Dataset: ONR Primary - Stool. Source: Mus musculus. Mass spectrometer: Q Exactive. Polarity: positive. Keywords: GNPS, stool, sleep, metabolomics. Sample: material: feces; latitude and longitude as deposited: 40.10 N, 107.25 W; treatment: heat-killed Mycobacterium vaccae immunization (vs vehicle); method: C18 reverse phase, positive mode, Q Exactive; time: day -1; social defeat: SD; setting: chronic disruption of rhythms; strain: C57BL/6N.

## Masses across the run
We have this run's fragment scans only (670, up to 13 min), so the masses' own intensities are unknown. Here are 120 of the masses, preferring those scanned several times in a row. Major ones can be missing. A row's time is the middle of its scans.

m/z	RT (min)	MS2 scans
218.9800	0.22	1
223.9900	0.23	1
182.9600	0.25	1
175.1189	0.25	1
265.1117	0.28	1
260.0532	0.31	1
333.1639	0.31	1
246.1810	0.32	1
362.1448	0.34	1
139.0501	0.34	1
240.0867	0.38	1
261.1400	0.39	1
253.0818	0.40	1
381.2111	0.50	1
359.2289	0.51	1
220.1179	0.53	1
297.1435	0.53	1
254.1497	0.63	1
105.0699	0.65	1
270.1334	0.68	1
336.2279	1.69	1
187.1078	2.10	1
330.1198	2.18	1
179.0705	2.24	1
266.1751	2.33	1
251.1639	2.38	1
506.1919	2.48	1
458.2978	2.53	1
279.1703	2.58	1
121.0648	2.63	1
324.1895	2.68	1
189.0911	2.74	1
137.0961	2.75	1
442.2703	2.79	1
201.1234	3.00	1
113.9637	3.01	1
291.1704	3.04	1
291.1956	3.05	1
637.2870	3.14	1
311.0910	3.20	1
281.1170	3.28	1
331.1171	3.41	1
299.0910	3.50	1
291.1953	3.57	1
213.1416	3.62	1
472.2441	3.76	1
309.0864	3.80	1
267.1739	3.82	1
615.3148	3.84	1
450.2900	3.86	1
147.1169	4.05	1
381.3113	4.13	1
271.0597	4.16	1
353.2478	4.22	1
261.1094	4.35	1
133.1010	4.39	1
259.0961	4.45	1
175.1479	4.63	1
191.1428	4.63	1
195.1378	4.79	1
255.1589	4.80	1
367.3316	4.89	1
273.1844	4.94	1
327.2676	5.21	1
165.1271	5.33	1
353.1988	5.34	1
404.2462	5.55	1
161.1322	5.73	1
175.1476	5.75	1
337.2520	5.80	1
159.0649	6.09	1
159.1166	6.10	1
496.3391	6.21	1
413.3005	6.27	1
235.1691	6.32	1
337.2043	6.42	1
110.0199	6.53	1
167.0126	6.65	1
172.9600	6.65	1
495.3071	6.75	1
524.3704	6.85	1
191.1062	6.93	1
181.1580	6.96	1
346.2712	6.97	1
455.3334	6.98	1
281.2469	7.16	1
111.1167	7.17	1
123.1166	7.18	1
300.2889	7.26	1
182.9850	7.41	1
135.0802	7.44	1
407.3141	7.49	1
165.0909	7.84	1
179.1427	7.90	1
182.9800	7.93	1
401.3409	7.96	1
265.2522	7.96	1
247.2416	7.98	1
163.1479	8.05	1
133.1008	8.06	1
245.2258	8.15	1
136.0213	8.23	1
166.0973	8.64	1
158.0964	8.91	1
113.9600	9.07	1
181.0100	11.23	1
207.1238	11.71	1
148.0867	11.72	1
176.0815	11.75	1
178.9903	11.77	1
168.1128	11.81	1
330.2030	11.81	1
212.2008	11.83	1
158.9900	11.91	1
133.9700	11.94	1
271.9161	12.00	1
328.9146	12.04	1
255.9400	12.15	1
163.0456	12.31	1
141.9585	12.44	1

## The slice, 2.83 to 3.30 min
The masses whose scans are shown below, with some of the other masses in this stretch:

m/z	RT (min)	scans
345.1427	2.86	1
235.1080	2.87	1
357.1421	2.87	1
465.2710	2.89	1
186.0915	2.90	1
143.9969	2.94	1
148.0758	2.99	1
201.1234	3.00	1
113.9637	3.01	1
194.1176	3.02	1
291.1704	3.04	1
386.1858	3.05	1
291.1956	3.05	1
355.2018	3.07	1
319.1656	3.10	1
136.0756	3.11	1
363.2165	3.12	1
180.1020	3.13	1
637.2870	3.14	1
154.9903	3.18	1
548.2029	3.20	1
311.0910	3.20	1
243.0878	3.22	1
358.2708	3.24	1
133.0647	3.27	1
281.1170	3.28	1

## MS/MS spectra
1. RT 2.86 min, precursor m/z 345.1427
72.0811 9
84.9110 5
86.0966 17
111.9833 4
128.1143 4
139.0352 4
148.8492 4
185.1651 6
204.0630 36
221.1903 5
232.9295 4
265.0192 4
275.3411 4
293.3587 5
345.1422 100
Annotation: Ion formula probably C16H22N2NaO5+. This scan alone may not settle the call. Confidence 0.86.
Peak assignments:
- 72.0811 C4H10N+
- 86.0966 C5H12N+
- 139.0352 C2H7N2O5+
- 204.0630 C9H11NNaO3+
- 345.1422 C16H22N2NaO5+ (precursor)

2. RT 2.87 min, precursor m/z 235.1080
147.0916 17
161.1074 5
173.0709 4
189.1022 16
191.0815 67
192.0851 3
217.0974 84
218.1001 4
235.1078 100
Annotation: [M+H]+ of C12H14N2O3; best candidate, uncertain: 4-(2-hydroxyethyl)-6,7-dimethyl-1H-quinoxaline-2,3-dione, Cc1cc2[nH]c(=O)c(=O)n(CCO)c2cc1C. Confidence 0.56.
Structure candidates for C12H14N2O3 [M+H]+, most likely first:
- 0.56 4-(2-hydroxyethyl)-6,7-dimethyl-1H-quinoxaline-2,3-dione, Cc1cc2[nH]c(=O)c(=O)n(CCO)c2cc1C
- 0.44 not listed
Peak assignments:
- 147.0916 C9H11N2+ (loss of C3H4O3)
- 161.1074 C10H13N2+ (loss of C2H2O3)
- 173.0709 C10H9N2O+ (loss of C2H6O2)
- 189.1022 C11H13N2O+ (loss of CH2O2)
- 191.0815 C10H11N2O2+ (loss of C2H4O)
- 217.0974 C12H13N2O2+ (loss of H2O)
- 235.1078 C12H15N2O3+ (precursor)

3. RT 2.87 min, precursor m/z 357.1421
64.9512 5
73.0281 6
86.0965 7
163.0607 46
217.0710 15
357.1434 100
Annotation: Ion formula C17H22N2NaO5+; adduct and structure open. Another ion of the same compound would help confirm this. Confidence 0.91.
Peak assignments:
- 73.0281 C3H5O2+
- 86.0965 C5H12N+
- 163.0607 C6H11O5+
- 217.0710 C10H12NNaO3+•
- 357.1434 C17H22N2NaO5+ (precursor)

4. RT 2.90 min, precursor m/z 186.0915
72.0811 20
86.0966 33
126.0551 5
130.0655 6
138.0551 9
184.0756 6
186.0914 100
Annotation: Ion formula C12H12NO+; adduct and structure open. This scan alone may not settle the call.

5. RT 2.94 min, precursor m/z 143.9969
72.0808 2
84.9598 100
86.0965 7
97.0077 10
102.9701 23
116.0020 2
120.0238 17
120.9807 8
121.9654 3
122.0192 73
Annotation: Reads as inorganic or metal-containing ion. This scan alone may not settle the call. Confidence 0.76.

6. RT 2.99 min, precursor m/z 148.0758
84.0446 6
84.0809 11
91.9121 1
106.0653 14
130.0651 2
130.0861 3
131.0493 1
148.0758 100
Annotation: Ion formula C9H10NO+; adduct and structure open. Confidence 1.00.
Peak assignments:
- 84.0446 C4H6NO+ (loss of C5H4)
- 106.0653 C7H8N+ (loss of C2H2O)
- 130.0651 C9H8N+ (loss of H2O)
- 131.0493 C9H7O+ (loss of NH3)
- 148.0758 C9H10NO+ (precursor)

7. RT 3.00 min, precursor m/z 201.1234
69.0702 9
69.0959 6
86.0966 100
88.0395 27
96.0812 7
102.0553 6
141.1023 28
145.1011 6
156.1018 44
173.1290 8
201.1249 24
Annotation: Ion formula C9H17N2O3+; adduct and structure open. Confidence 0.98.
Structure candidates for C9H16N2O3 [M+H]+, most likely first:
- 0.11 CC(C)CC1N=C(O)C(CO)N=C1O
- 0.04 Cyclo-(Ile-Ser), CCC(C)C1NC(=O)C(CO)NC1=O
- 0.85 not listed
Peak assignments:
- 69.0702 C5H9+
- 86.0966 C5H12N+
- 88.0395 C3H6NO2+
- 96.0812 C6H10N+
- 102.0553 C4H8NO2+ (loss of C5H9NO)
- 141.1023 C7H13N2O+ (loss of C2H4O2)
- 156.1018 C8H14NO2+ (loss of CH3NO)
- 173.1290 C8H17N2O2+ (loss of CO)
- 201.1249 C9H17N2O3+ (precursor)

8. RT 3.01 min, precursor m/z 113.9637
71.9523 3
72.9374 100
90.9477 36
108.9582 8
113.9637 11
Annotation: Probably not a sample metabolite as such: iron adduct ion, FeC2H4NO+. Confidence 0.97.

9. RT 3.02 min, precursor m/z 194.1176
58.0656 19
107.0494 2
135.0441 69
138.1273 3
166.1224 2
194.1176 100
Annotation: [M]+ of C11H16NO2; best candidate, uncertain: (4-carboxyphenyl)methyl-trimethylazanium, C[N+](C)(C)Cc1ccc(C(=O)O)cc1. Confidence 0.58.
Structure candidates for C11H16NO2 [M]+, most likely first:
- 0.58 (4-carboxyphenyl)methyl-trimethylazanium, C[N+](C)(C)Cc1ccc(C(=O)O)cc1
- 0.06 (3-carboxyphenyl)methyl-trimethylazanium, C[N+](C)(C)Cc1cccc(C(=O)O)c1
- 0.36 not listed
Peak assignments:
- 58.0656 C3H8N+
- 135.0441 C8H7O2+ (loss of C3H9N)
- 194.1176 C11H16NO2+ (precursor)

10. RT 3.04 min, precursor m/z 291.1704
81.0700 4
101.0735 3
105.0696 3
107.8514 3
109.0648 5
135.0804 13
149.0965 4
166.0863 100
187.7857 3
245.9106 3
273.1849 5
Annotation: Candidate ion formulas, none certain: C16H23N2O3+ 0.86. If right, neutral C16H22N2O3, [M+H]+. Under C16H23N2O3+: assigned product ions: 166.0863 C9H12NO2+, 135.0804 C9H11O+, 109.0648 C7H9O+.

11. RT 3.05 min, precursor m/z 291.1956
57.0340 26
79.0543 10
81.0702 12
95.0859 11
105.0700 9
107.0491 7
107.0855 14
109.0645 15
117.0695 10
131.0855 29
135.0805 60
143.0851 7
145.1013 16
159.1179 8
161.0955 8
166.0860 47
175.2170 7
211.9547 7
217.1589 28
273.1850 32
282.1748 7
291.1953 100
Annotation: Ion formula C18H27O3+; adduct and structure open. Confidence 1.00.
Peak assignments:
- 57.0340 C3H5O+
- 79.0543 C6H7+
- 81.0702 C6H9+
- 95.0859 C7H11+
- 105.0700 C8H9+
- 107.0491 C7H7O+
- 107.0855 C8H11+
- 109.0645 C7H9O+
- 117.0695 C9H9+
- 131.0855 C10H11+
- 135.0805 C9H11O+
- 143.0851 C11H11+
- 145.1013 C11H13+
- 161.0955 C11H13O+
- 217.1589 C15H21O+ (loss of C3H6O2)
- 273.1850 C18H25O2+ (loss of H2O)
- 291.1953 C18H27O3+ (precursor)

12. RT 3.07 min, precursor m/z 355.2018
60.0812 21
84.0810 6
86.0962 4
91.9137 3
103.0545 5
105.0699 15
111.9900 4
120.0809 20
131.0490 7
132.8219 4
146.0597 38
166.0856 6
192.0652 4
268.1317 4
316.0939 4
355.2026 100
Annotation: C21H27N2O3+; most likely C21H27N2O3 as [M]+. No structure assigned. Confidence 0.90. Class: Carboxylic acids and derivatives.
Structure candidates for C21H27N2O3 [M]+, most likely first:
- 0.22 C[N+](C)(C)C(Cc1ccccc1)C(=O)NC(Cc1ccccc1)C(=O)O (in silico)
- 0.78 not listed
Peak assignments:
- 60.0812 C3H10N+
- 84.0810 C5H10N+
- 86.0962 C5H12N+
- 103.0545 C8H7+
- 105.0699 C8H9+
- 111.9900 C3N2O3+•
- 120.0809 C8H10N+
- 131.0490 C9H7O+
- 146.0597 C9H8NO+
- 166.0856 C9H12NO2+
- 192.0652 C10H10NO3+
- 268.1317 C17H18NO2+ (loss of C4H9NO)
- 355.2026 C21H27N2O3+ (precursor)

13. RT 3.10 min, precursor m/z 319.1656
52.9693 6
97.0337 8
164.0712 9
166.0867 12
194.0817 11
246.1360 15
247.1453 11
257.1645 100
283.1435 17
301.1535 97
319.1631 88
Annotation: Candidate ion formulas, none certain: C17H23N2O4+ 0.73. If right, neutral C17H22N2O4, [M+H]+. Under C17H23N2O4+: assigned product ions: 301.1535 C17H21N2O3+, 283.1435 C17H19N2O2+, 257.1645 C16H21N2O+, 247.1453 C14H19N2O2+, 194.0817 C10H12NO3+, 166.0867 C9H12NO2+, 164.0712 C9H10NO2+.

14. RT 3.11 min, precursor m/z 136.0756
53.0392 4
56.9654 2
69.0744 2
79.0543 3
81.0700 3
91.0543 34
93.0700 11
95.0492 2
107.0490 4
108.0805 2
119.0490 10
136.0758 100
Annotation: Ion formula C8H10NO+; adduct and structure open. Confidence 1.00.
Peak assignments:
- 53.0392 C4H5+ (loss of C4H5NO)
- 79.0543 C6H7+ (loss of C2H3NO)
- 81.0700 C6H9+ (loss of C2HNO)
- 91.0543 C7H7+ (loss of CH3NO)
- 93.0700 C7H9+ (loss of HNCO)
- 95.0492 C6H7O+ (loss of C2H3N)
- 107.0490 C7H7O+ (loss of CH3N)
- 108.0805 C7H10N+ (loss of CO)
- 119.0490 C8H7O+ (loss of NH3)
- 136.0758 C8H10NO+ (precursor)

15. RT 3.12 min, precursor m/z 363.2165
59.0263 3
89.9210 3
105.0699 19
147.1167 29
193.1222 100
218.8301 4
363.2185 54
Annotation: C21H31O5+; most likely C21H30O5 as [M+H]+. No structure assigned. Confidence 0.72.
Peak assignments:
- 105.0699 C8H9+
- 147.1167 C11H15+
- 193.1222 C12H17O2+
- 363.2185 C21H31O5+ (precursor)

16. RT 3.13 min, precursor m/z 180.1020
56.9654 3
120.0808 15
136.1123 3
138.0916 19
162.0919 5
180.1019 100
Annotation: C10H14NO2+; most likely C10H13NO2 as [M+H]+. No structure assigned. Confidence 0.94.
Structure candidates for C10H13NO2 [M+H]+, most likely first:
- 0.12 N-[4-(2-hydroxyethyl)phenyl]acetamide, CC(=O)Nc1ccc(CCO)cc1
- 0.03 CC(=O)c1cc(C)n2c1CCC2O (in silico)
- 0.85 not listed
Peak assignments:
- 120.0808 C8H10N+ (loss of C2H4O2)
- 136.1123 C9H14N+ (loss of CO2)
- 138.0916 C8H12NO+ (loss of C2H2O)
- 162.0919 C10H12NO+ (loss of H2O)
- 180.1019 C10H14NO2+ (precursor)

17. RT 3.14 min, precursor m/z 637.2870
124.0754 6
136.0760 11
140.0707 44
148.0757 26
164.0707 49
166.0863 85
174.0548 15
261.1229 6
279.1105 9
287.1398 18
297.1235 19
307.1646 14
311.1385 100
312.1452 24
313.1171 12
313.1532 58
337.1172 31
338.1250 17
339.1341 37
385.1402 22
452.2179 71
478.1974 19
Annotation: Ion formula probably C33H41N4O9+. This scan alone may not settle the call. Confidence 0.56.
Peak assignments:
- 124.0754 C7H10NO+
- 136.0760 C8H10NO+
- 140.0707 C7H10NO2+
- 148.0757 C9H10NO+
- 164.0707 C9H10NO2+
- 166.0863 C9H12NO2+
- 174.0548 C10H8NO2+
- 261.1229 C14H17N2O3+
- 287.1398 C16H19N2O3+
- 297.1235 C17H17N2O3+
- 307.1646 C16H23N2O4+
- 311.1385 C18H19N2O3+
- 312.1452 C15H22NO6+
- 313.1171 C17H17N2O4+
- 313.1532 C18H21N2O3+
- 337.1172 C19H17N2O4+
- 338.1250 C16H20NO7+
- 339.1341 C19H19N2O4+
- 385.1402 C20H21N2O6+
- 452.2179 C25H30N3O5+
- 478.1974 C26H28N3O6+

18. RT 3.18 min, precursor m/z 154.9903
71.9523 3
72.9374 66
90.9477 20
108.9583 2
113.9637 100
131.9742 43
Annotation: Reads as inorganic or metal-containing ion. Confidence 0.80.

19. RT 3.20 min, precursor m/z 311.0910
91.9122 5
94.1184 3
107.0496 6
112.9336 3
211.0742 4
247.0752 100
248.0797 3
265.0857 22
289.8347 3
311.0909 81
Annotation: C18H15O5+; most likely C18H14O5 as [M+H]+. No structure assigned. Confidence 0.95.
Peak assignments:
- 107.0496 C7H7O+
- 211.0742 C14H11O2+
- 247.0752 C17H11O2+ (loss of CH2O2 + H2O)
- 265.0857 C17H13O3+ (loss of CH2O2)
- 311.0909 C18H15O5+ (precursor)

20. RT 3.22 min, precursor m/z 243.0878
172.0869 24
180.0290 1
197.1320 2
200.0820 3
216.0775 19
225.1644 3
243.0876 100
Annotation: Best structure, with high confidence: lumichrome, Cc1cc2nc3[nH]c(=O)[nH]c(=O)c3nc2cc1C (C12H10N4O2, [M+H]+). Confidence 0.93. Class: Pteridines and derivatives.
Structure candidates for C12H10N4O2 [M+H]+, most likely first:
- 0.93 lumichrome, Cc1cc2nc3[nH]c(=O)[nH]c(=O)c3nc2cc1C
- 0.07 not listed
Peak assignments:
- 172.0869 C10H10N3+ (loss of C2HNO2)
- 200.0820 C11H10N3O+ (loss of HNCO)
- 216.0775 C11H10N3O2+ (loss of HCN)
- 243.0876 C12H11N4O2+ (precursor)

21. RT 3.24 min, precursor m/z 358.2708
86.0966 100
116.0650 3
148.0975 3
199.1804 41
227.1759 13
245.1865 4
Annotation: C18H36N3O4+; most likely C18H35N3O4 as [M+H]+. No structure assigned. Confidence 0.99.
Structure candidates for C18H35N3O4 [M+H]+, most likely first:
- 0.15 Leu-leu-leu, CC(C)CC(N)C(=O)NC(CC(C)C)C(=O)NC(CC(C)C)C(=O)O
- 0.04 Ile-Ile-Ile, CCC(C)C(N)C(=O)NC(C(=O)NC(C(=O)O)C(C)CC)C(C)CC
- 0.81 not listed
Peak assignments:
- 86.0966 C5H12N+
- 199.1804 C11H23N2O+
- 227.1759 C12H23N2O2+
- 245.1865 C12H25N2O3+

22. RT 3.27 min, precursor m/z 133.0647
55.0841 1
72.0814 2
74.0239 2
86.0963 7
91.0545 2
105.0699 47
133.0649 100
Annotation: Precursor loses CO to 105.0699. Low-mass fragments fit 105.0699 C8H9+, 91.0545 C7H7+, 86.0963 C5H12N+.

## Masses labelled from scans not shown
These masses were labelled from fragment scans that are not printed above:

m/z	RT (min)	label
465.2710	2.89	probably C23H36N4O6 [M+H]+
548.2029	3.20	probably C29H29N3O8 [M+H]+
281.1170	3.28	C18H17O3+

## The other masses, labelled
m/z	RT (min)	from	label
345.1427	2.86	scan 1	tentatively C16H22N2NaO5+
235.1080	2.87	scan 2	tentatively 4-(2-hydroxyethyl)-6,7-dimethyl-1H-quinoxaline-2,3-dione, C12H14N2O3 [M+H]+
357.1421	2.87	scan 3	probably C17H22N2NaO5+
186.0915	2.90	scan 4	probably C12H12NO+
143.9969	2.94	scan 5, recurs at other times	probably an inorganic or metal-containing ion (perhaps background, or a peak's tail)
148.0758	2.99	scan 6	C9H10NO+
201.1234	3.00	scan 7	C9H17N2O3+
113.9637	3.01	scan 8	probably an iron adduct ion
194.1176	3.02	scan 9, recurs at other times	tentatively (4-carboxyphenyl)methyl-trimethylazanium, C11H16NO2 [M]+, usually a lab contaminant (perhaps background, or a peak's tail)
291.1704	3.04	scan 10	unknown
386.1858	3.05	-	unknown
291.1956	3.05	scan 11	C18H27O3+
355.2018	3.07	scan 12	probably C21H27N2O3 [M]+
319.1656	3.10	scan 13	unknown
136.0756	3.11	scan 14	C8H10NO+
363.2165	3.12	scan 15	probably C21H30O5 [M+H]+
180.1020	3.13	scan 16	probably C10H13NO2 [M+H]+
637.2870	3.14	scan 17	tentatively C33H41N4O9+
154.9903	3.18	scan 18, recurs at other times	probably an inorganic or metal-containing ion (perhaps background, or a peak's tail)
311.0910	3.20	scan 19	probably C18H14O5 [M+H]+
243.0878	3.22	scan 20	lumichrome, C12H10N4O2 [M+H]+
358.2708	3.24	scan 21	probably C18H35N3O4 [M+H]+
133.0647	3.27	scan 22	unknown